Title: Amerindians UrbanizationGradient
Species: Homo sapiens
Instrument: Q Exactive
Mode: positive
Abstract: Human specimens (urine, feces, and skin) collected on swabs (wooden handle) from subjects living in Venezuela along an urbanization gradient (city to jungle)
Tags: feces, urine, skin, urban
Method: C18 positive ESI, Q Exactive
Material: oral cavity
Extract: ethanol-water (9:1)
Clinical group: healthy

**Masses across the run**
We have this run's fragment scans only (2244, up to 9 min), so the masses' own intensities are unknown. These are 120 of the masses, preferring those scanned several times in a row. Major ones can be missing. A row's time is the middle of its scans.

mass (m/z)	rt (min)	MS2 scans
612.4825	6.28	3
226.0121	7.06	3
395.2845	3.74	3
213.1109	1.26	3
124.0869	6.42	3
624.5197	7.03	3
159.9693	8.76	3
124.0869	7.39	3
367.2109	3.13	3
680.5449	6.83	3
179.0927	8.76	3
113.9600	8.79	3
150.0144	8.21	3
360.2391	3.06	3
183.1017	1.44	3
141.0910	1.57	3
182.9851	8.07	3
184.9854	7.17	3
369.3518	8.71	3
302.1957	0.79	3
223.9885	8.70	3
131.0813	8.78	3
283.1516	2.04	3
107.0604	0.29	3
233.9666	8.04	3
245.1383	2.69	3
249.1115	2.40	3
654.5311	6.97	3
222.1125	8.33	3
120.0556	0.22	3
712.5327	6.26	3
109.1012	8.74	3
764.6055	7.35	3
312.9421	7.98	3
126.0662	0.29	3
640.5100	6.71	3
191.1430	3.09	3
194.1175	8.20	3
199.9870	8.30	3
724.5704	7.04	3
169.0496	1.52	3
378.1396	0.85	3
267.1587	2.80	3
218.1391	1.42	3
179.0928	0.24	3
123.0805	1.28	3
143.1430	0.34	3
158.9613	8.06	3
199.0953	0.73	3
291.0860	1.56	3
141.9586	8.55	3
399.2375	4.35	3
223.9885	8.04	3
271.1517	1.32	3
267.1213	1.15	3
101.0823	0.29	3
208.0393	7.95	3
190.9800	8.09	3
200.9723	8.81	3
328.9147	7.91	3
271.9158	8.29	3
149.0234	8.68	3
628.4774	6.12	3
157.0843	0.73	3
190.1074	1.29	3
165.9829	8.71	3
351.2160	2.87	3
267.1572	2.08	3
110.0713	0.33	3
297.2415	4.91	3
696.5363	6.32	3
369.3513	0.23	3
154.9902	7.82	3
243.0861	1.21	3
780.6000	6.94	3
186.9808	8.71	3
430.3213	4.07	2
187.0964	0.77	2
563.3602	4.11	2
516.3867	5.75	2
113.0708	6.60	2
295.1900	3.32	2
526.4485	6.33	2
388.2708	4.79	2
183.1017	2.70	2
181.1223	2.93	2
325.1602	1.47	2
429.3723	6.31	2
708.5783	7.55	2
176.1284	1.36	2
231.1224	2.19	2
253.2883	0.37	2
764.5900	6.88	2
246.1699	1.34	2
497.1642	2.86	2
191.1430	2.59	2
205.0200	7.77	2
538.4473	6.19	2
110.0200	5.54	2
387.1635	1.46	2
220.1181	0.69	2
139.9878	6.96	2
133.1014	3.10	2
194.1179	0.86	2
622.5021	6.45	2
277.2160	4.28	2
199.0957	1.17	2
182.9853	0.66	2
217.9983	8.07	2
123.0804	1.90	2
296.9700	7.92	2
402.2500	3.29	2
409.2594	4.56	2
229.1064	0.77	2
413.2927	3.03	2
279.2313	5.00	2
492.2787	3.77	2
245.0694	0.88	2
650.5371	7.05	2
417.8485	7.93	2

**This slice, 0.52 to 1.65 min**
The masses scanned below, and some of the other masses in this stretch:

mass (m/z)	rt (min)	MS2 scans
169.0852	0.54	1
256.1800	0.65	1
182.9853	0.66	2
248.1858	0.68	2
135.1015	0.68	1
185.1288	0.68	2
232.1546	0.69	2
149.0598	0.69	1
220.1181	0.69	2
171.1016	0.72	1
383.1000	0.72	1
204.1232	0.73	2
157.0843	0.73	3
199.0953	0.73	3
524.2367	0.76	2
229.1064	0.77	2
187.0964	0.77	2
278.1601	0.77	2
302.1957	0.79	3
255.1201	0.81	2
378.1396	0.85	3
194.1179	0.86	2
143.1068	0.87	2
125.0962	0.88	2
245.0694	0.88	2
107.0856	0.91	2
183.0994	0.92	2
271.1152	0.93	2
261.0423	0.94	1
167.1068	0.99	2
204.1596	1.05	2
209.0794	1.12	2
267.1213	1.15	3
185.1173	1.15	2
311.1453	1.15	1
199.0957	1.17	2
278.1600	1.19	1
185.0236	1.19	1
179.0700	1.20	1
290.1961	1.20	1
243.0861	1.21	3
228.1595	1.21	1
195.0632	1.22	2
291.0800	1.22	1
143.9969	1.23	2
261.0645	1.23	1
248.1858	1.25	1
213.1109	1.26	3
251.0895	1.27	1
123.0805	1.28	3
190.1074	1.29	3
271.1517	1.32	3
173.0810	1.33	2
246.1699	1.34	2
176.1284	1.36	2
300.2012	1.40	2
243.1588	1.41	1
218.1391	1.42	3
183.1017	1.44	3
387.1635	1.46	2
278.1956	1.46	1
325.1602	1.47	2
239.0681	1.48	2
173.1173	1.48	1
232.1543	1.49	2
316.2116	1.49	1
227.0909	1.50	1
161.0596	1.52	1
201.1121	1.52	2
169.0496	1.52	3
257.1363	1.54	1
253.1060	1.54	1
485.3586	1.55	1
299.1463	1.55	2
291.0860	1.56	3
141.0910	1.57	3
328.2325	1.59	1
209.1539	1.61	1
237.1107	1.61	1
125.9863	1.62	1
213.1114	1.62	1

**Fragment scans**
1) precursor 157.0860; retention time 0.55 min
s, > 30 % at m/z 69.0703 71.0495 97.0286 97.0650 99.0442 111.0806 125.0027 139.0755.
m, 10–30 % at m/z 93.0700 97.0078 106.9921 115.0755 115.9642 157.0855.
C8H13O3+; most likely C8H12O3 as [M+H]+. No structure assigned. (p = 0.86).
Peaks: 69.0703 C5H9+; 71.0495 C4H7O+; 93.0700 C7H9+; 97.0286 C5H5O2+; 97.0650 C6H9O+; 99.0442 C5H7O2+; 111.0806 C7H11O+; 115.0755 C6H11O2+; 139.0755 C8H11O2+; 157.0855 precursor

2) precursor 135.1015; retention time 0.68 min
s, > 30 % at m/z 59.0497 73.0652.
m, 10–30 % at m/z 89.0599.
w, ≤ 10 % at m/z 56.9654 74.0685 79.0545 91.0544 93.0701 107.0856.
Likely 2-(2-Ethoxyethoxy)ethanol, CCOCCOCCO (C6H14O3, [M+H]+). (p = 0.79). Likely class: Organooxygen compounds.
Candidates for C6H14O3 [M+H]+, with the chance of each: 0.79 2-(2-Ethoxyethoxy)ethanol, CCOCCOCCO; 0.21 none of these
Peaks: 59.0497 C3H7O+; 73.0652 C4H9O+ from *CCOCC; 89.0599 C4H9O2+

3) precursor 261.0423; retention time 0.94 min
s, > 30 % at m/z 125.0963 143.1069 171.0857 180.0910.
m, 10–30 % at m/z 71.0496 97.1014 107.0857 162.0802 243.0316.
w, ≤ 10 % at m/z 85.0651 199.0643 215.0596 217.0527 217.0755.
Losses from the precursor: H2O to 243.0316. Low-mass fragments fit 107.0857 C8H11+, 85.0651 C5H9O+, 71.0496 C4H7O+.

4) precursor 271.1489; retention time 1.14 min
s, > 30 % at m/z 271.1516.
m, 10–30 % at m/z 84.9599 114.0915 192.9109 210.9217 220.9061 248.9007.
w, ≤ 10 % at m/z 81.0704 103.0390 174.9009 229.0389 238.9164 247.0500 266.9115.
Low-mass fragments fit 114.0915 C6H12NO+, 81.0704 C6H9+.

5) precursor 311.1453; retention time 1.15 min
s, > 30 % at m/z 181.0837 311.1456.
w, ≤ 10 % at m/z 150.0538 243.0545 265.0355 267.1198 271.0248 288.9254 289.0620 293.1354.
Best ion formula, uncertain: C14H24NaO6+. A better scan would help confirm this. (p = 0.71).
Peaks: 181.0837 C8H14NaO3+; 267.1198 C12H20NaO5+; 293.1354 C14H22NaO5+; 311.1456 precursor

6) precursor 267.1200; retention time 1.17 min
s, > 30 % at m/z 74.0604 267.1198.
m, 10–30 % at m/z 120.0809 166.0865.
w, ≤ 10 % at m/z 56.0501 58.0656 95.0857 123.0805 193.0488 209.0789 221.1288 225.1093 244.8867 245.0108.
Low-mass fragments fit 120.0809 C8H10N+, 74.0604 C3H8NO+, 56.0501 C3H6N+. Commonly read as 120.0809 (phenylalanine immonium), though other structures fit.

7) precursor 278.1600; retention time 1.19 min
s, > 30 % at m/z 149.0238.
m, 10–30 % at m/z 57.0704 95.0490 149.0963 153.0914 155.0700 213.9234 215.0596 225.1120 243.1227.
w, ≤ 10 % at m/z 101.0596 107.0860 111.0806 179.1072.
C12H24NO6+; most likely C12H20O6 as [M+NH4]+. No structure assigned. A better scan would help confirm this. (p = 0.90).
Peaks: 57.0704 C4H9+; 95.0490 C6H7O+; 101.0596 C5H9O2+; 107.0860 C8H11+; 111.0806 C7H11O+; 149.0238 C8H5O3+; 153.0914 C9H13O2+; 179.1072 C11H15O2+; 225.1120 C12H17O4+; 243.1227 C12H19O5+

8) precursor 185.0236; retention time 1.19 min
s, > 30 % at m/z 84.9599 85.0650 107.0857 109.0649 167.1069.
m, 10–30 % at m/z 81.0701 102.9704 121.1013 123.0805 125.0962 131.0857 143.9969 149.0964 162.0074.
Reads as calcium adduct ion (CaC6H8N3Na+). A better scan would help confirm this. (p = 0.71)

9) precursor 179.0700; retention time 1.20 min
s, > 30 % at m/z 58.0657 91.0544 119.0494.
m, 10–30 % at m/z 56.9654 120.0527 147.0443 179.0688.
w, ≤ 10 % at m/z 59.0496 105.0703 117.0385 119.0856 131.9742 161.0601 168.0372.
C10H11O3+; most likely C10H10O3 as [M+H]+. No structure assigned. (p = 0.85).
Peaks: 59.0496 C3H7O+; 91.0544 C7H7+; 105.0703 C8H9+; 119.0494 C8H7O+; 147.0443 C9H7O2+; 161.0601 C10H9O2+; 179.0688 precursor

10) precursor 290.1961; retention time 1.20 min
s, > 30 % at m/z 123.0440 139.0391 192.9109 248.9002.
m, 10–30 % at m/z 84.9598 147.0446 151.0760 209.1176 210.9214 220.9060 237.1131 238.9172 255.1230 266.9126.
Best ion formula, uncertain: C14H28NO5+. The call may need more than this one scan. Some main peaks are unassigned, so the spectrum may be mixed.

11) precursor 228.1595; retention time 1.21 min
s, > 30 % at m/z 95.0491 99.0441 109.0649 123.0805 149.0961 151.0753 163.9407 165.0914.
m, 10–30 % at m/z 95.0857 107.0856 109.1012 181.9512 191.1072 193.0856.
C12H22NO3+; most likely C12H18O3 as [M+NH4]+. No structure assigned. (p = 0.87).
Peaks: 95.0491 C6H7O+; 95.0857 C7H11+; 99.0441 C5H7O2+; 107.0856 C8H11+; 109.0649 C7H9O+; 109.1012 C8H13+; 151.0753 C9H11O2+; 165.0914 C10H13O2+

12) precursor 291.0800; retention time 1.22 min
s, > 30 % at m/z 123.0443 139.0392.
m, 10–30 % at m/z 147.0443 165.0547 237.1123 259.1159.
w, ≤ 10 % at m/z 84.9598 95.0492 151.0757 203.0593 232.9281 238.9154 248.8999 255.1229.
Best ion formula, uncertain: C14H15N2O3S+. (p = 0.61).
Candidates for C14H14N2O3S [M+H]+, with the chance of each: 0.21 Cc1cc(C)nc(SCC(=O)c2ccc(O)c(O)c2)n1; 0.79 none of these
Peaks: 95.0492 C6H7O+; 123.0443 C7H7O2+; 139.0392 C7H7O3+; 147.0443 C9H7O2+; 151.0757 C9H11O2+; 165.0547 C9H9O3+

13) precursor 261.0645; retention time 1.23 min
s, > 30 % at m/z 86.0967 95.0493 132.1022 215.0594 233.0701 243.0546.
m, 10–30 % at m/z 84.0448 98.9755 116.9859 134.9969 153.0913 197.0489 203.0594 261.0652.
Likely metal adduct ion. (p = 0.63)

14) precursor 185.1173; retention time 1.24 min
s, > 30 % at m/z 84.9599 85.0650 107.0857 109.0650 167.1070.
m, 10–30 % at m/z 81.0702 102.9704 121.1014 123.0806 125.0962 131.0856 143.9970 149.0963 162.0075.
C10H17O3+; most likely C10H16O3 as [M+H]+. No structure assigned. (p = 0.85).
Peaks: 81.0702 C6H9+; 85.0650 C5H9O+; 107.0857 C8H11+; 109.0650 C7H9O+; 131.0856 C10H11+; 167.1070 C10H15O2+

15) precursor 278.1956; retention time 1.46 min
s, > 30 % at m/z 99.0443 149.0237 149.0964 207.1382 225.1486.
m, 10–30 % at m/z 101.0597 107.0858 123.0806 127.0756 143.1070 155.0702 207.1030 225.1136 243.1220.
C13H28NO5+; most likely C13H24O5 as [M+NH4]+. No structure assigned. (p = 0.81).
Peaks: 99.0443 C5H7O2+; 101.0597 C5H9O2+; 107.0858 C8H11+; 127.0756 C7H11O2+; 143.1070 C8H15O2+; 207.1382 C13H19O2+; 225.1486 C13H21O3+

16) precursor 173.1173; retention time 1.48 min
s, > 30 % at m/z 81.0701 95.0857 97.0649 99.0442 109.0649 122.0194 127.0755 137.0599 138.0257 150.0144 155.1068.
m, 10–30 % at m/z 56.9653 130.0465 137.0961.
C9H17O3+; most likely C9H16O3 as [M+H]+. No structure assigned. (p = 0.85).
Peaks: 81.0701 C6H9+; 95.0857 C7H11+; 97.0649 C6H9O+; 99.0442 C5H7O2+; 109.0649 C7H9O+; 127.0755 C7H11O2+; 137.0961 C9H13O+; 155.1068 C9H15O2+

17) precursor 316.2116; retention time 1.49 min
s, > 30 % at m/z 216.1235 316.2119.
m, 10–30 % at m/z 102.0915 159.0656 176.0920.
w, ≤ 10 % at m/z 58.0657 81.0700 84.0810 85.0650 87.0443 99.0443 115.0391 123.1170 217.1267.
Tentatively COC(=O)CCC(=O)OCCN1C(C)(C)CC(O)CC1(C)C (C16H29NO5, [M+H]+). (p = 0.65).
Candidates for C16H29NO5 [M+H]+, with the chance of each: 0.65 COC(=O)CCC(=O)OCCN1C(C)(C)CC(O)CC1(C)C; 0.06 C=C(CC(=O)OC)OOCCN1C(C)(C)CC(O)CC1(C)C; 0.03 COC(=O)CCC(=O)OCCN1C(C)(C)CCC(O)C1(C)C; 0.26 none of these
Peaks: 58.0657 C3H8N+; 84.0810 C5H10N+; 85.0650 C5H9O+; 87.0443 C4H7O2+; 99.0443 C5H7O2+; 102.0915 C5H12NO+; 123.1170 C9H15+; 159.0656 C7H11O4+; 176.0920 C7H14NO4+; 216.1235 C10H18NO4+; 316.2119 precursor

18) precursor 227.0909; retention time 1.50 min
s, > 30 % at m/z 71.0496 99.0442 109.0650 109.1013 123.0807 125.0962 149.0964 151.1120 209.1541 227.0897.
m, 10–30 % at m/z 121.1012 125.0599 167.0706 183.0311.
Losses from the precursor: C2H4O2 to 167.0706. Tentative formulas, best first: C11H15O5+ 0.51. The first would be C11H14O5 as [M+H]+. Under C11H15O5+: assigned ions: 167.0706 C9H11O3+, 125.0599 C7H9O2+, 109.1013 C8H13+, 109.0650 C7H9O+, 99.0442 C5H7O2+, 71.0496 C4H7O+.

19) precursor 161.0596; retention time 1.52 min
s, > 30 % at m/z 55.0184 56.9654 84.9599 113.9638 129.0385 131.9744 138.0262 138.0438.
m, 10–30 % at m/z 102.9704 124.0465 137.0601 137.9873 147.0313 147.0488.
Best ion formula, uncertain: C10H9O2+. The call may need more than this one scan. Some main peaks are unassigned, so the spectrum may be mixed.

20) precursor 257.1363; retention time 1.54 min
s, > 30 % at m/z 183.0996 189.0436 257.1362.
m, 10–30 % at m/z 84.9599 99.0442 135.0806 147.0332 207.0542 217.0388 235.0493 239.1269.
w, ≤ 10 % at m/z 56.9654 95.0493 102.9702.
Losses from the precursor: H2O to 239.1269.

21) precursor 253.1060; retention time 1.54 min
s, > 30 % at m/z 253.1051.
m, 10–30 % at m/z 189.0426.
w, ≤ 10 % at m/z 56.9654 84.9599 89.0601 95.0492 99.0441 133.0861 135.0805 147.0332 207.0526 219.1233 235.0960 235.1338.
Best ion formula, uncertain: C11H18NaO5+. A better scan would help confirm this. (p = 0.65).
Peaks: 89.0601 C4H9O2+; 95.0492 C6H7O+; 99.0441 C5H7O2+; 253.1051 precursor

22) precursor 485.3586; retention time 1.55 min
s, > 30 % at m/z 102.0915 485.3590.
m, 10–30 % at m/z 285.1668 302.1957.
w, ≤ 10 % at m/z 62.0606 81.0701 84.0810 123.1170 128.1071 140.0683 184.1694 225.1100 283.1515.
Likely CC1(C)CC(OC(=O)CCC(=O)OC2CC(C)(C)N(CCO)C(C)(C)C2)CC(C)(C)N1CCO (C26H48N2O6, [M+H]+). (p = 0.71). Likely class: Piperidines.
Candidates for C26H48N2O6 [M+H]+, with the chance of each: 0.71 CC1(C)CC(OC(=O)CCC(=O)OC2CC(C)(C)N(CCO)C(C)(C)C2)CC(C)(C)N1CCO; 0.04 CCON1C(C)(C)CC(OC(=O)CCC(=O)OC2CC(C)(C)N(OCC)C(C)(C)C2)CC1(C)C; 0.25 none of these
Peaks: 102.0915 C5H12NO+; 123.1170 C9H15+; 128.1071 C7H14NO+; 184.1694 C11H22NO+ from *C1CC(C)(C)N(CCO)C(C)(C)C1; 302.1957 C15H28NO5+ from *OC(=O)CCC(=O)OC1CC(C)(C)N(CCO)C(C)(C)C1; 485.3590 precursor

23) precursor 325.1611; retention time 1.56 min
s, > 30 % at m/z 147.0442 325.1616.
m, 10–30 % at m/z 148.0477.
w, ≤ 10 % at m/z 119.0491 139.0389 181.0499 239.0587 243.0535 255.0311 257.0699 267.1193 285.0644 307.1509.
C15H26NaO6+; most likely C15H26O6 as [M+Na]+. No structure assigned. A better scan would help confirm this. (p = 0.78).
Peaks: 119.0491 C8H7O+; 147.0442 C9H7O2+; 307.1509 C15H24NaO5+; 325.1616 precursor

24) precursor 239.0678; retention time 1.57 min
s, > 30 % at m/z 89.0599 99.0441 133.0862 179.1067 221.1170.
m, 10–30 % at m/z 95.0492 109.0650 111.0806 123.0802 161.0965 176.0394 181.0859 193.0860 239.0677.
C10H16KO4+; most likely C10H16O4 as [M+K]+. No structure assigned. (p = 0.76).
Peaks: 89.0599 C4H9O2+; 95.0492 C6H7O+; 99.0441 C5H7O2+; 109.0650 C7H9O+; 111.0806 C7H11O+; 181.0859 C10H13O3+; 239.0677 precursor

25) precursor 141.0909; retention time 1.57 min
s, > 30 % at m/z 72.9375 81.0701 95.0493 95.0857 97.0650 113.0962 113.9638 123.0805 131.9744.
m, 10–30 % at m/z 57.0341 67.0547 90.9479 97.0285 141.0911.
The ion is C8H13O2+. Possibly formed in the source. (p = 0.99).
Peaks: 57.0341 C3H5O+; 67.0547 C5H7+; 81.0701 C6H9+; 95.0493 C6H7O+; 95.0857 C7H11+; 97.0285 C5H5O2+; 97.0650 C6H9O+; 113.0962 C7H13O+; 141.0911 precursor

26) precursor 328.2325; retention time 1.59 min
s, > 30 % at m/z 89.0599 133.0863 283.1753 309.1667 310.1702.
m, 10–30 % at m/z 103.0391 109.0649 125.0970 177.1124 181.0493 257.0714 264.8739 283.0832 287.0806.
C14H34NO7+; most likely C14H30O7 as [M+NH4]+. No structure assigned. (p = 0.81). Likely class: Organooxygen compounds. A better scan would help confirm this.
Candidates for C14H30O7 [M+NH4]+, with the chance of each: 0.31 CCOCCOCCOCCOCCOCCOCCO; 0.03 CCC(O)COCCOCCOCCOCCOCCO; 0.66 none of these
Peaks: 89.0599 C4H9O2+; 103.0391 C4H7O3+; 109.0649 C7H9O+; 177.1124 C8H17O4+; 283.1753 C12H27O7+

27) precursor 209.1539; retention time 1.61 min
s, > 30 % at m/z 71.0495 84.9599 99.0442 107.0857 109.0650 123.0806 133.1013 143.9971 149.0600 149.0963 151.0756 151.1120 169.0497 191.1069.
C13H21O2+; most likely C13H20O2 as [M+H]+. No structure assigned. (p = 0.81).
Peaks: 71.0495 C4H7O+; 99.0442 C5H7O2+; 107.0857 C8H11+; 109.0650 C7H9O+; 151.0756 C9H11O2+; 151.1120 C10H15O+

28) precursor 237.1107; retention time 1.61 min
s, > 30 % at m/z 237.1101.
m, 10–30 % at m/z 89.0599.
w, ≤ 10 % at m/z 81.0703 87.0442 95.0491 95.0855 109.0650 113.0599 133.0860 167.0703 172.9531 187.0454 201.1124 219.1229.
Low-mass fragments fit 113.0599 C6H9O2+, 109.0650 C7H9O+, 95.0855 C7H11+, 89.0599 C4H9O2+, 87.0442 C4H7O2+, 81.0703 C6H9+. Commonly read as 89.0599 (polyethylene glycol unit), though other structures fit.

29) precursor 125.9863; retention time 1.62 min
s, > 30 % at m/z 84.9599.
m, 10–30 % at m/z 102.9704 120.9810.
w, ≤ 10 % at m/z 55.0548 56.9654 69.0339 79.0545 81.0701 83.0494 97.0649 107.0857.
Reads as calcium adduct ion (CaC3H4NO2+). (p = 0.65)

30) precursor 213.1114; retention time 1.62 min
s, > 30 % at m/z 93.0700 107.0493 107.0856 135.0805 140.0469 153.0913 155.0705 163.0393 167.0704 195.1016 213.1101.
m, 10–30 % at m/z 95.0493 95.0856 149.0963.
Losses from the precursor: H2O to 195.1016, C2H6O to 167.0704, C2H4O2 to 153.0913. Low-mass fragments fit 155.0705 C8H11O3+, 107.0856 C8H11+, 95.0856 C7H11+, 95.0493 C6H7O+, 93.0700 C7H9+.

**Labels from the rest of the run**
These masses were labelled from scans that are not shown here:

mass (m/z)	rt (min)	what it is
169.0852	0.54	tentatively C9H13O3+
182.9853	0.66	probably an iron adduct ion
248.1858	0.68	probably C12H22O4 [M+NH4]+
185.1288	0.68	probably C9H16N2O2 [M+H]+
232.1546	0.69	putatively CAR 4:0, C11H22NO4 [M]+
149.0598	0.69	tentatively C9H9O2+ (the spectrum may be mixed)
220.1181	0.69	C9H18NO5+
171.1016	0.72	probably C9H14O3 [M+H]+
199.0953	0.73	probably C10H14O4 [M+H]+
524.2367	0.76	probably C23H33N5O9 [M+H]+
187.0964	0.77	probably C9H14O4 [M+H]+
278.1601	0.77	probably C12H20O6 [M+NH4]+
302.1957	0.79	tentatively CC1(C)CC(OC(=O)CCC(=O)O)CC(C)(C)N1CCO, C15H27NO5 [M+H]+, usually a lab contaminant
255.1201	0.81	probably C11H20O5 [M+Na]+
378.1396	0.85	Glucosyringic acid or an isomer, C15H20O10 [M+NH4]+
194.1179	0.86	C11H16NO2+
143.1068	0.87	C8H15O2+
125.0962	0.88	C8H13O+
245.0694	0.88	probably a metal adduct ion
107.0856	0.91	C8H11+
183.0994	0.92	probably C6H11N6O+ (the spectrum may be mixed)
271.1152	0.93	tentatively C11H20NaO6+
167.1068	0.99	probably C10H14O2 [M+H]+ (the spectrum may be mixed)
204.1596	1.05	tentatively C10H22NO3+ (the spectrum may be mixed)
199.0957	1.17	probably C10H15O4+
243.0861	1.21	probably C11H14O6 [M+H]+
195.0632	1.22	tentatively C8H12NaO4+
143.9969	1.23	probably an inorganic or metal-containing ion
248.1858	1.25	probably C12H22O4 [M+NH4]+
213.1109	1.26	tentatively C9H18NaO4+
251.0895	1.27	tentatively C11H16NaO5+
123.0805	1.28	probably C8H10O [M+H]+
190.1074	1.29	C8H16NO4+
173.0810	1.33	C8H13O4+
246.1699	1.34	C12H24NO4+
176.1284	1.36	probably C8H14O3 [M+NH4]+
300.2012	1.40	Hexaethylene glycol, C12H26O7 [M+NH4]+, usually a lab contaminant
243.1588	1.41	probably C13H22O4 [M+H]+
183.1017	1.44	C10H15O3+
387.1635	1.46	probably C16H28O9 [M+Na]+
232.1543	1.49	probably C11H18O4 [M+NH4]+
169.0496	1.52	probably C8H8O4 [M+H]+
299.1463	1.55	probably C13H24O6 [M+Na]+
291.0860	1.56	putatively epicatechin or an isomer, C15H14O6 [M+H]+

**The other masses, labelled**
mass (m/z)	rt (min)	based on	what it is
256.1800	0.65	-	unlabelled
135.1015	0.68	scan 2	likely 2-(2-Ethoxyethoxy)ethanol, C6H14O3 [M+H]+, usually a lab contaminant
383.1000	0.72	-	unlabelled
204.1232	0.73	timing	probably [M+NH4]+ of the molecule that gives 187.0964 (C9H14O4)
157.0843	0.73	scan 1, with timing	probably C8H12O3 [M+H]+, though it may just be [M+Na]+ of the molecule that gives 135.1015 (likely 2-(2-Ethoxyethoxy)ethanol), usually a lab contaminant
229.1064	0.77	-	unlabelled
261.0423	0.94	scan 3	unlabelled
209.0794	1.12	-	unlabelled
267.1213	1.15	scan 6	unlabelled
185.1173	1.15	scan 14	probably C10H16O3 [M+H]+
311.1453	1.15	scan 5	tentatively C14H24NaO6+
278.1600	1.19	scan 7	probably C12H20O6 [M+NH4]+
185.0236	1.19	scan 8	probably a calcium adduct ion
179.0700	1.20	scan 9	probably C10H10O3 [M+H]+
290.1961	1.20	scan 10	tentatively C14H28NO5+ (the spectrum may be mixed)
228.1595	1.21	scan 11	probably C12H18O3 [M+NH4]+
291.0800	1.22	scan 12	tentatively C14H15N2O3S+
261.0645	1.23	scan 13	probably a metal adduct ion
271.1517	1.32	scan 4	unlabelled
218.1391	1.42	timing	probably [M+NH4]+ of the molecule that gives 239.0681 (C10H16O4)
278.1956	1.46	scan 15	probably C13H24O5 [M+NH4]+
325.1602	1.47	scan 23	probably C15H26O6 [M+Na]+
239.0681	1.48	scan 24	probably C10H16O4 [M+K]+
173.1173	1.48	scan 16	probably C9H16O3 [M+H]+
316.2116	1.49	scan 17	tentatively COC(=O)CCC(=O)OCCN1C(C)(C)CC(O)CC1(C)C, C16H29NO5 [M+H]+, usually a lab contaminant
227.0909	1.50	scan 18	unlabelled
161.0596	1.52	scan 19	tentatively C10H9O2+ (the spectrum may be mixed)
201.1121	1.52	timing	probably [M+H]+ of the molecule that gives 239.0681 (C10H16O4)
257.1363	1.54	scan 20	unlabelled
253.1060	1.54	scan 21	tentatively C11H18NaO5+
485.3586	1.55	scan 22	likely CC1(C)CC(OC(=O)CCC(=O)OC2CC(C)(C)N(CCO)C(C)(C)C2)CC(C)(C)N1CCO, C26H48N2O6 [M+H]+, usually a lab contaminant
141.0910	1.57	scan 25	C8H13O2+
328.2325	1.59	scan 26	probably C14H30O7 [M+NH4]+
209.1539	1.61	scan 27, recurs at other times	probably C13H20O2 [M+H]+ (perhaps background, or a peak's tail)
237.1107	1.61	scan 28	unlabelled
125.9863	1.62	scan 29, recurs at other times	probably a calcium adduct ion (perhaps background, or a peak's tail)
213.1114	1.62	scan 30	unlabelled

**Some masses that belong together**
- At 0.77 min, 2 masses probably come from one molecule, C9H14O4: 187.0964 [M+H]+ and 204.1232 [M+NH4]+.
- At 1.48 min, 3 masses probably come from one molecule, C10H16O4: 239.0681 [M+K]+, 201.1121 [M+H]+ and 218.1391 [M+NH4]+.